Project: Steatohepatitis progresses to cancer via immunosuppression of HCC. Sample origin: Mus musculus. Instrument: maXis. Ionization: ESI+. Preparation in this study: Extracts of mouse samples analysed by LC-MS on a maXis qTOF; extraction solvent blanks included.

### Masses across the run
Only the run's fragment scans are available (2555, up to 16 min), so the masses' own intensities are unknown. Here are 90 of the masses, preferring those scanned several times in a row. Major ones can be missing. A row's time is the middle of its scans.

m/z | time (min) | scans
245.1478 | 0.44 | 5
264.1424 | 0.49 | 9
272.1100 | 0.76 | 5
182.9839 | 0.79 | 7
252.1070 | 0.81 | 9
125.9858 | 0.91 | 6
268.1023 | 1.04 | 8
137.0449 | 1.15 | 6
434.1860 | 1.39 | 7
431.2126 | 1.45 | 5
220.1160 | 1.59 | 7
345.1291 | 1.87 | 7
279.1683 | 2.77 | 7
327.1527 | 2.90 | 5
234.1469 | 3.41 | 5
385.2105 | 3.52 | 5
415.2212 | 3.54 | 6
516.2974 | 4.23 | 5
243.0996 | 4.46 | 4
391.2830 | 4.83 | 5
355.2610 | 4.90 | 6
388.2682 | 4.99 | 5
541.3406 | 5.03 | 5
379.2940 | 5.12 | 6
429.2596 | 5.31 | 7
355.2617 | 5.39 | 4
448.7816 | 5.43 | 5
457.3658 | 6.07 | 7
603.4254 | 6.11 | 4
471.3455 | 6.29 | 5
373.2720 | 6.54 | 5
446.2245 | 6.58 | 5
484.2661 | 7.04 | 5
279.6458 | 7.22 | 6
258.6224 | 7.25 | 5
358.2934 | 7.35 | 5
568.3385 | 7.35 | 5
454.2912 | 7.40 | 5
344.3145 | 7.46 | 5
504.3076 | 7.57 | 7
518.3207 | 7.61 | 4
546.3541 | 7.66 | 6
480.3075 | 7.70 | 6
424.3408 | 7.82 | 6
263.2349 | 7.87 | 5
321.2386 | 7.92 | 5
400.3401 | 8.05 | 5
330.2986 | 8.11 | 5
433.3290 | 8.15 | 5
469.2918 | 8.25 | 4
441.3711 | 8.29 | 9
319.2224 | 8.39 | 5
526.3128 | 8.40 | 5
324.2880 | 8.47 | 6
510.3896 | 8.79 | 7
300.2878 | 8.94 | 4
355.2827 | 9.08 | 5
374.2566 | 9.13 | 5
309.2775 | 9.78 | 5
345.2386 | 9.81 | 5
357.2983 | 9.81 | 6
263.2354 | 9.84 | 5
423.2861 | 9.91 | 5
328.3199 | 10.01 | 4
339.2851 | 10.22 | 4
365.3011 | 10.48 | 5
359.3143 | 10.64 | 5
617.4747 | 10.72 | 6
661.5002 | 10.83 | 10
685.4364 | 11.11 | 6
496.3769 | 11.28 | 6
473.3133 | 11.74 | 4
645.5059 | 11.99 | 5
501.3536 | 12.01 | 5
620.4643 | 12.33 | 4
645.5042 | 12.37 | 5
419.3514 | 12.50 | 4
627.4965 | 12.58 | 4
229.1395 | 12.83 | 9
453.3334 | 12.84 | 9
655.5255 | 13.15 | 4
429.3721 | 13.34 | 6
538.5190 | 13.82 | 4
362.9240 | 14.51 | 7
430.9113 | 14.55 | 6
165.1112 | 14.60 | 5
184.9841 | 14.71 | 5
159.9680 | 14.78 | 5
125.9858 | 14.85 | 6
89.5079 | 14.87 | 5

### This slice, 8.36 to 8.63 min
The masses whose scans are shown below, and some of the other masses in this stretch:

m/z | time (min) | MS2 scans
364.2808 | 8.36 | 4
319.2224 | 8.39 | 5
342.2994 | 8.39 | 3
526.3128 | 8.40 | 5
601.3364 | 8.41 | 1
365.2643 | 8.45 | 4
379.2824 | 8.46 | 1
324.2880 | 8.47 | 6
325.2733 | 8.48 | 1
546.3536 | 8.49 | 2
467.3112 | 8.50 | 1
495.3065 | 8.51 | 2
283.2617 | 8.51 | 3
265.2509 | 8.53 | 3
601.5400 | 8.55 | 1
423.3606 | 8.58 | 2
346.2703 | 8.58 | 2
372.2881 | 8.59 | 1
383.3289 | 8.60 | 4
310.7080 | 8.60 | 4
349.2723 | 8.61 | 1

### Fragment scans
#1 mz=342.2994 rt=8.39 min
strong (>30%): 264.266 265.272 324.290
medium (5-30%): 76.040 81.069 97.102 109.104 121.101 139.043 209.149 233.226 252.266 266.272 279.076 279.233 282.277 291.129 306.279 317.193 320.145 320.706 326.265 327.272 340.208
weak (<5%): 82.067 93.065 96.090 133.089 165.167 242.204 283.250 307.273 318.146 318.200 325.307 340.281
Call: Likely the lipid Cer 20:1;O2 (C20H39NO3, [M+H]+). Confidence 0.76.
Assigned peaks:
  326.265 C19H36NO3+ loss of CH4
  324.290 C20H38NO2+ loss of H2O
  306.279 C20H36NO+ loss of 2 H2O
  282.277 C18H36NO+ loss of C2H4O2
  264.266 C18H34N+ loss of C2H6O3
  252.266 C17H34N+ loss of C3H6O3
  233.226 C17H29+
  121.101 C9H13+
  97.102 C7H13+
  81.069 C6H9+
  76.040 C2H6NO2+

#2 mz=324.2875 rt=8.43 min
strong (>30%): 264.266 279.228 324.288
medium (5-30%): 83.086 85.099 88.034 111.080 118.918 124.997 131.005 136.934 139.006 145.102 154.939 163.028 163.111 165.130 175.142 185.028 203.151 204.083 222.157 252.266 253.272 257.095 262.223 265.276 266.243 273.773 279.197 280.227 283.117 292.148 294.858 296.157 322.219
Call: Appears at about the same time as scan 1, and together they fit one molecule, C20H39NO3, as [M+H]+ there and [M+H-H2O]+ here. So this ion is probably C20H38NO2+.
Assigned peaks:
  324.288 C20H38NO2+ (precursor)
  280.227 C17H30NO2+ loss of C3H8
  279.228 C18H31O2+ loss of C2H7N
  264.266 C18H34N+ loss of C2H4O2
  252.266 C17H34N+ loss of C3H4O2
  163.111 C11H15O+
  145.102 C11H13+
  111.080 C7H11O+
  83.086 C6H11+

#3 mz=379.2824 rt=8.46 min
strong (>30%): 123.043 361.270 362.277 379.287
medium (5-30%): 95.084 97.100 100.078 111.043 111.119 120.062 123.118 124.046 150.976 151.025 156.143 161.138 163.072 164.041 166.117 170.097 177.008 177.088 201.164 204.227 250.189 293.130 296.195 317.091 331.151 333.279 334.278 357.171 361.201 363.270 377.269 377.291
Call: Neutral losses: H2O to 361.270, CH2O2 to 333.279. Candidate ion formulas, none certain: C23H39O4+, score 0.91. Under C23H39O4+: fragment formulas: 361.270 C23H37O3+, 333.279 C22H37O2+, 201.164 C15H21+, 123.043 C7H7O2+, 111.043 C6H7O2+, 97.100 C7H13+, 95.084 C7H11+.

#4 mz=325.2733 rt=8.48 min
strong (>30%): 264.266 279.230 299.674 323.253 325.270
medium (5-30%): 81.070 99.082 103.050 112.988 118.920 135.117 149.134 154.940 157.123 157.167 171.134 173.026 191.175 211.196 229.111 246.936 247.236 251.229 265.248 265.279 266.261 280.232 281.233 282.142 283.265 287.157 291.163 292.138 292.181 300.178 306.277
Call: Best ion formula, uncertain: C20H37O3+. Some main peaks are unassigned, so the spectrum may be mixed.

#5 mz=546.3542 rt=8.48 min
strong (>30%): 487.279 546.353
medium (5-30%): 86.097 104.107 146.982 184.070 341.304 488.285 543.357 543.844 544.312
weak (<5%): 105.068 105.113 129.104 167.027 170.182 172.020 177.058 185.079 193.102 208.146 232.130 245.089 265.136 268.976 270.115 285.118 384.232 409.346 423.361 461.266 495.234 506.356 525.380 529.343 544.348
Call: Best ion formula, uncertain: C26H54NNaO7P+. Confidence 0.86. Likely class: Glycerophospholipids.
Assigned peaks:
  546.353 C26H54NNaO7P+ (precursor)
  487.279 C23H45NaO7P+ loss of C3H9N
  423.361 C23H52O4P+
  341.304 C21H41O3+
  245.089 C9H19NaO4P+
  104.107 C5H14NO+
  86.097 C5H12N+

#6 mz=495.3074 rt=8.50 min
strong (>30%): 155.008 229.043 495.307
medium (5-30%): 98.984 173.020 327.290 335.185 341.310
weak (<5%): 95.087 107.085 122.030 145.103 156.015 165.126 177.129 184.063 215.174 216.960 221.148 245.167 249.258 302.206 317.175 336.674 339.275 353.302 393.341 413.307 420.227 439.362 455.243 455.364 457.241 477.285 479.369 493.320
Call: A weak lead: LPG O-18:2, C24H47O8P, [M+H]+. This scan alone may not settle the call. Confidence 0.54.
Assigned peaks:
  495.307 C24H48O8P+ (precursor)
  327.290 C20H39O3+
  173.020 C3H10O6P+
  155.008 C3H8O5P+
  98.984 H4O4P+

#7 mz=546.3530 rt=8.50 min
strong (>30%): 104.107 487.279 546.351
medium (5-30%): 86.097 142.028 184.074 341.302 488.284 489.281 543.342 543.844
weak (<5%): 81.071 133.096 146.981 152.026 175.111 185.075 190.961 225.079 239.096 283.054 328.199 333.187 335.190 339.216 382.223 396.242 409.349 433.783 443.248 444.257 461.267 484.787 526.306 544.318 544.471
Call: Lipid LPC 18:0 (C26H54NO7P, [M+Na]+); chains and positions are not fixed. Confidence 0.92.
Assigned peaks:
  546.351 C26H54NNaO7P+ (precursor)
  487.279 C23H45NaO7P+ loss of C3H9N
  443.248 C21H41NaO6P+
  341.302 C21H41O3+
  328.199 C15H32NNaO3P+
  175.111 C12H15O+
  146.981 C2H5NaO4P+
  104.107 C5H14NO+
  86.097 C5H12N+

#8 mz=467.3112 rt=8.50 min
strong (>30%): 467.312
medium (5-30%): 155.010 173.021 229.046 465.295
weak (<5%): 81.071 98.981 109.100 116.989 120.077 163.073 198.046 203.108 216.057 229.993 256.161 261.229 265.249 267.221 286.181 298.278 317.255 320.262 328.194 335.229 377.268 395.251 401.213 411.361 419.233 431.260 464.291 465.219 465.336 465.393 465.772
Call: A weak lead: LPA 20:0, C23H47O7P, [M+H]+.

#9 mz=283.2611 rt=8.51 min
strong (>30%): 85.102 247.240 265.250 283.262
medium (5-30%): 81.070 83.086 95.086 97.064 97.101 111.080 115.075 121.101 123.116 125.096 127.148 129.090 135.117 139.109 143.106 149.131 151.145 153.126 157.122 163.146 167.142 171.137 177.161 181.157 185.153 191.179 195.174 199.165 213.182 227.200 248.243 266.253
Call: The ion is C18H35O2+. Confidence 1.00.
Assigned peaks:
  283.262 C18H35O2+ (precursor)
  265.250 C18H33O+ loss of H2O
  247.240 C18H31+ loss of 2 H2O
  227.200 C14H27O2+ loss of C4H8
  213.182 C13H25O2+ loss of C5H10
  195.174 C13H23O+ loss of C5H12O
  185.153 C11H21O2+ loss of C7H14
  181.157 C12H21O+
  171.137 C10H19O2+
  167.142 C11H19O+
  157.122 C9H17O2+
  153.126 C10H17O+
  149.131 C11H17+
  143.106 C8H15O2+
  135.117 C10H15+
  129.090 C7H13O2+
  127.148 C9H19+
  125.096 C8H13O+
  123.116 C9H15+
  121.101 C9H13+
  115.075 C6H11O2+
  111.080 C7H11O+
  97.101 C7H13+
  97.064 C6H9O+
  95.086 C7H11+
  83.086 C6H11+
  81.070 C6H9+

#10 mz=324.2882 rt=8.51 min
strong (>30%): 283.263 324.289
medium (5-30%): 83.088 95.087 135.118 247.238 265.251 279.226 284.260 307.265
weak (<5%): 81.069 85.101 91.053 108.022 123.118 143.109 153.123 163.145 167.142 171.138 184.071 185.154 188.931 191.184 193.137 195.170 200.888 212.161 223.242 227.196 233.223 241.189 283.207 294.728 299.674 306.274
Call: Elutes with scan 1, and the two masses fit one molecule, C20H39NO3, as [M+H]+ there and [M+H-H2O]+ here. The ion is then C20H38NO2+.
Assigned peaks:
  324.289 C20H38NO2+ (precursor)
  283.263 C18H35O2+ loss of C2H3N
  265.251 C18H33O+ loss of C2H5NO
  233.223 C17H29+ loss of C3H9NO2
  223.242 C16H31+
  185.154 C11H21O2+
  171.138 C10H19O2+
  167.142 C11H19O+
  135.118 C10H15+
  91.053 C7H7+
  85.101 C6H13+
  81.069 C6H9+

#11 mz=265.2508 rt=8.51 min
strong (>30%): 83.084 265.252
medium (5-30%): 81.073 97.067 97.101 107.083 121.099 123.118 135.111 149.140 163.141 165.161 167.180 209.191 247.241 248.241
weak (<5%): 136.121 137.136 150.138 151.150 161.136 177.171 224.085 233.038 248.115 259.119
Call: Ion C18H33O+, likely [M+H]+ of C18H32O; structure open.

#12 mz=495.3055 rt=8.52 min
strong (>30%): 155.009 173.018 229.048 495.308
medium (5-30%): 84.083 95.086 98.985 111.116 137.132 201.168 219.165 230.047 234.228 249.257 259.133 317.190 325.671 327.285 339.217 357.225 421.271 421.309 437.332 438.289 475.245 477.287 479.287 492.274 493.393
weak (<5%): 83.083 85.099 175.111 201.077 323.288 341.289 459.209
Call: A weak lead: LPG O-18:2, C24H47O8P, [M+H]+. This scan alone may not settle the call. Confidence 0.54.
Assigned peaks:
  495.308 C24H48O8P+ (precursor)
  421.309 C22H46O5P+ loss of C2H2O3
  421.271 C21H42O6P+ loss of C3H6O2
  327.285 C20H39O3+
  259.133 C16H19O3+
  249.257 C18H33+
  175.111 C12H15O+
  155.009 C3H8O5P+
  137.132 C10H17+
  111.116 C8H15+
  98.985 H4O4P+
  95.086 C7H11+

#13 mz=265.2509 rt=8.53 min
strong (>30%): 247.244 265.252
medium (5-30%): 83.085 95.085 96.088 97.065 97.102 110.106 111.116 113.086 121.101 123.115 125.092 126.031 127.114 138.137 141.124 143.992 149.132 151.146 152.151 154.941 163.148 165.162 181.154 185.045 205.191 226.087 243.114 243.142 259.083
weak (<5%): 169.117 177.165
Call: The ion is C18H33O+.

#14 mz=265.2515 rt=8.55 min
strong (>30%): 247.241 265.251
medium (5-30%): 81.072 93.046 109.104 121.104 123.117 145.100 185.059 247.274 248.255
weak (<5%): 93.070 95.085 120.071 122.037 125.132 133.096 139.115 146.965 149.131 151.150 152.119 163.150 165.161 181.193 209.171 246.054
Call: The ion is C18H33O+.

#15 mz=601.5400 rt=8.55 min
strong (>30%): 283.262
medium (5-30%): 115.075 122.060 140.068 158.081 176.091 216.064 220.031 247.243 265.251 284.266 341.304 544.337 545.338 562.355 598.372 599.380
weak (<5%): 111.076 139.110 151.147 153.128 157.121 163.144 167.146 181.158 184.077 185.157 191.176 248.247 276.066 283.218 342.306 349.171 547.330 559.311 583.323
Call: Best ion formula, uncertain: C36H73O6+.

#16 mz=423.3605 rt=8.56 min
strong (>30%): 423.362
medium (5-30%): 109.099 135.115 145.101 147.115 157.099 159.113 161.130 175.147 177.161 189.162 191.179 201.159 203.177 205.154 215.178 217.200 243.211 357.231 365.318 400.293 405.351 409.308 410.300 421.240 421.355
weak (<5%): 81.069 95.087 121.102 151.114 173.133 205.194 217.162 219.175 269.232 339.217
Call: The ion is C30H47O+. Confidence 0.98. Likely class: Prenol lipids.
Assigned peaks:
  423.362 C30H47O+ (precursor)
  405.351 C30H45+ loss of H2O
  365.318 C27H41+ loss of C3H6O
  243.211 C18H27+
  219.175 C15H23O+
  215.178 C16H23+
  205.194 C15H25+
  203.177 C15H23+
  191.179 C14H23+
  189.162 C14H21+
  175.147 C13H19+
  173.133 C13H17+
  161.130 C12H17+
  157.099 C12H13+
  147.115 C11H15+
  145.101 C11H13+
  135.115 C10H15+
  81.069 C6H9+

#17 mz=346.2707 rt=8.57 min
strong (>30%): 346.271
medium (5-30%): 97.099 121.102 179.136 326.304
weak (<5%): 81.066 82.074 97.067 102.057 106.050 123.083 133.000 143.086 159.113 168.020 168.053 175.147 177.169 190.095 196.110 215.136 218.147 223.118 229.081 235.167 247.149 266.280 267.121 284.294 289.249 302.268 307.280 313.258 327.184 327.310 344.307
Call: Best ion formula, uncertain: C20H37NNaO2+. This scan alone may not settle the call.

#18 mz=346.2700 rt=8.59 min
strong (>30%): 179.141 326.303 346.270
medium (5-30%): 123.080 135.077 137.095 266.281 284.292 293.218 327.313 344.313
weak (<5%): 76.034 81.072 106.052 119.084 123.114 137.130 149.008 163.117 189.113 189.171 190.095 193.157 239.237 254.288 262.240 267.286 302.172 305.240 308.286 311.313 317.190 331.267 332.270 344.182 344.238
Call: Best ion formula, uncertain: C20H37NNaO2+. This scan alone may not settle the call.

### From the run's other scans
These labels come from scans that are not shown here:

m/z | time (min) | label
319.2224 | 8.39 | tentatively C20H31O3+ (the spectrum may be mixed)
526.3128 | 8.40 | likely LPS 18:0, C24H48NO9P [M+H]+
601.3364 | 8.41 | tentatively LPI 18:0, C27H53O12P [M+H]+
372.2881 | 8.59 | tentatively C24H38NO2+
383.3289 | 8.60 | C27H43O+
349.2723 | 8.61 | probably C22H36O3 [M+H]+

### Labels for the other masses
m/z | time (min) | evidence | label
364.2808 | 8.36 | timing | probably [M+Na]+ of the molecule that gives 342.2994 (likely Cer 20:1;O2)
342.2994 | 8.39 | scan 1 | likely Cer 20:1;O2, C20H39NO3 [M+H]+
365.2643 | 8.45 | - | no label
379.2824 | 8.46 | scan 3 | no label
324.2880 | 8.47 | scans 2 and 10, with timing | probably [M+H-H2O]+ of the molecule that gives 342.2994 (likely Cer 20:1;O2)
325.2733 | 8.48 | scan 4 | tentatively C20H37O3+ (the spectrum may be mixed)
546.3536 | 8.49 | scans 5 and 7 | LPC 18:0, C26H54NO7P [M+Na]+
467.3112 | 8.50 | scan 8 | tentatively LPA 20:0, C23H47O7P [M+H]+
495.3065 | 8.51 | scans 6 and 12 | tentatively LPG O-18:2, C24H47O8P [M+H]+
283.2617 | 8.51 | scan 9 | C18H35O2+
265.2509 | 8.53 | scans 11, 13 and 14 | probably C18H32O [M+H]+
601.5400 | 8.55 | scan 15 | tentatively C36H73O6+
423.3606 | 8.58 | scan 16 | C30H47O+
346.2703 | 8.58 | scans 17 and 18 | tentatively C20H37NNaO2+
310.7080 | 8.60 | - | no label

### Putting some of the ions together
- At 8.39 min, 3 masses probably come from one molecule, likely Cer 20:1;O2 (C20H39NO3): 342.2994 [M+H]+, 364.2808 [M+Na]+ and 324.2880 [M+H-H2O]+.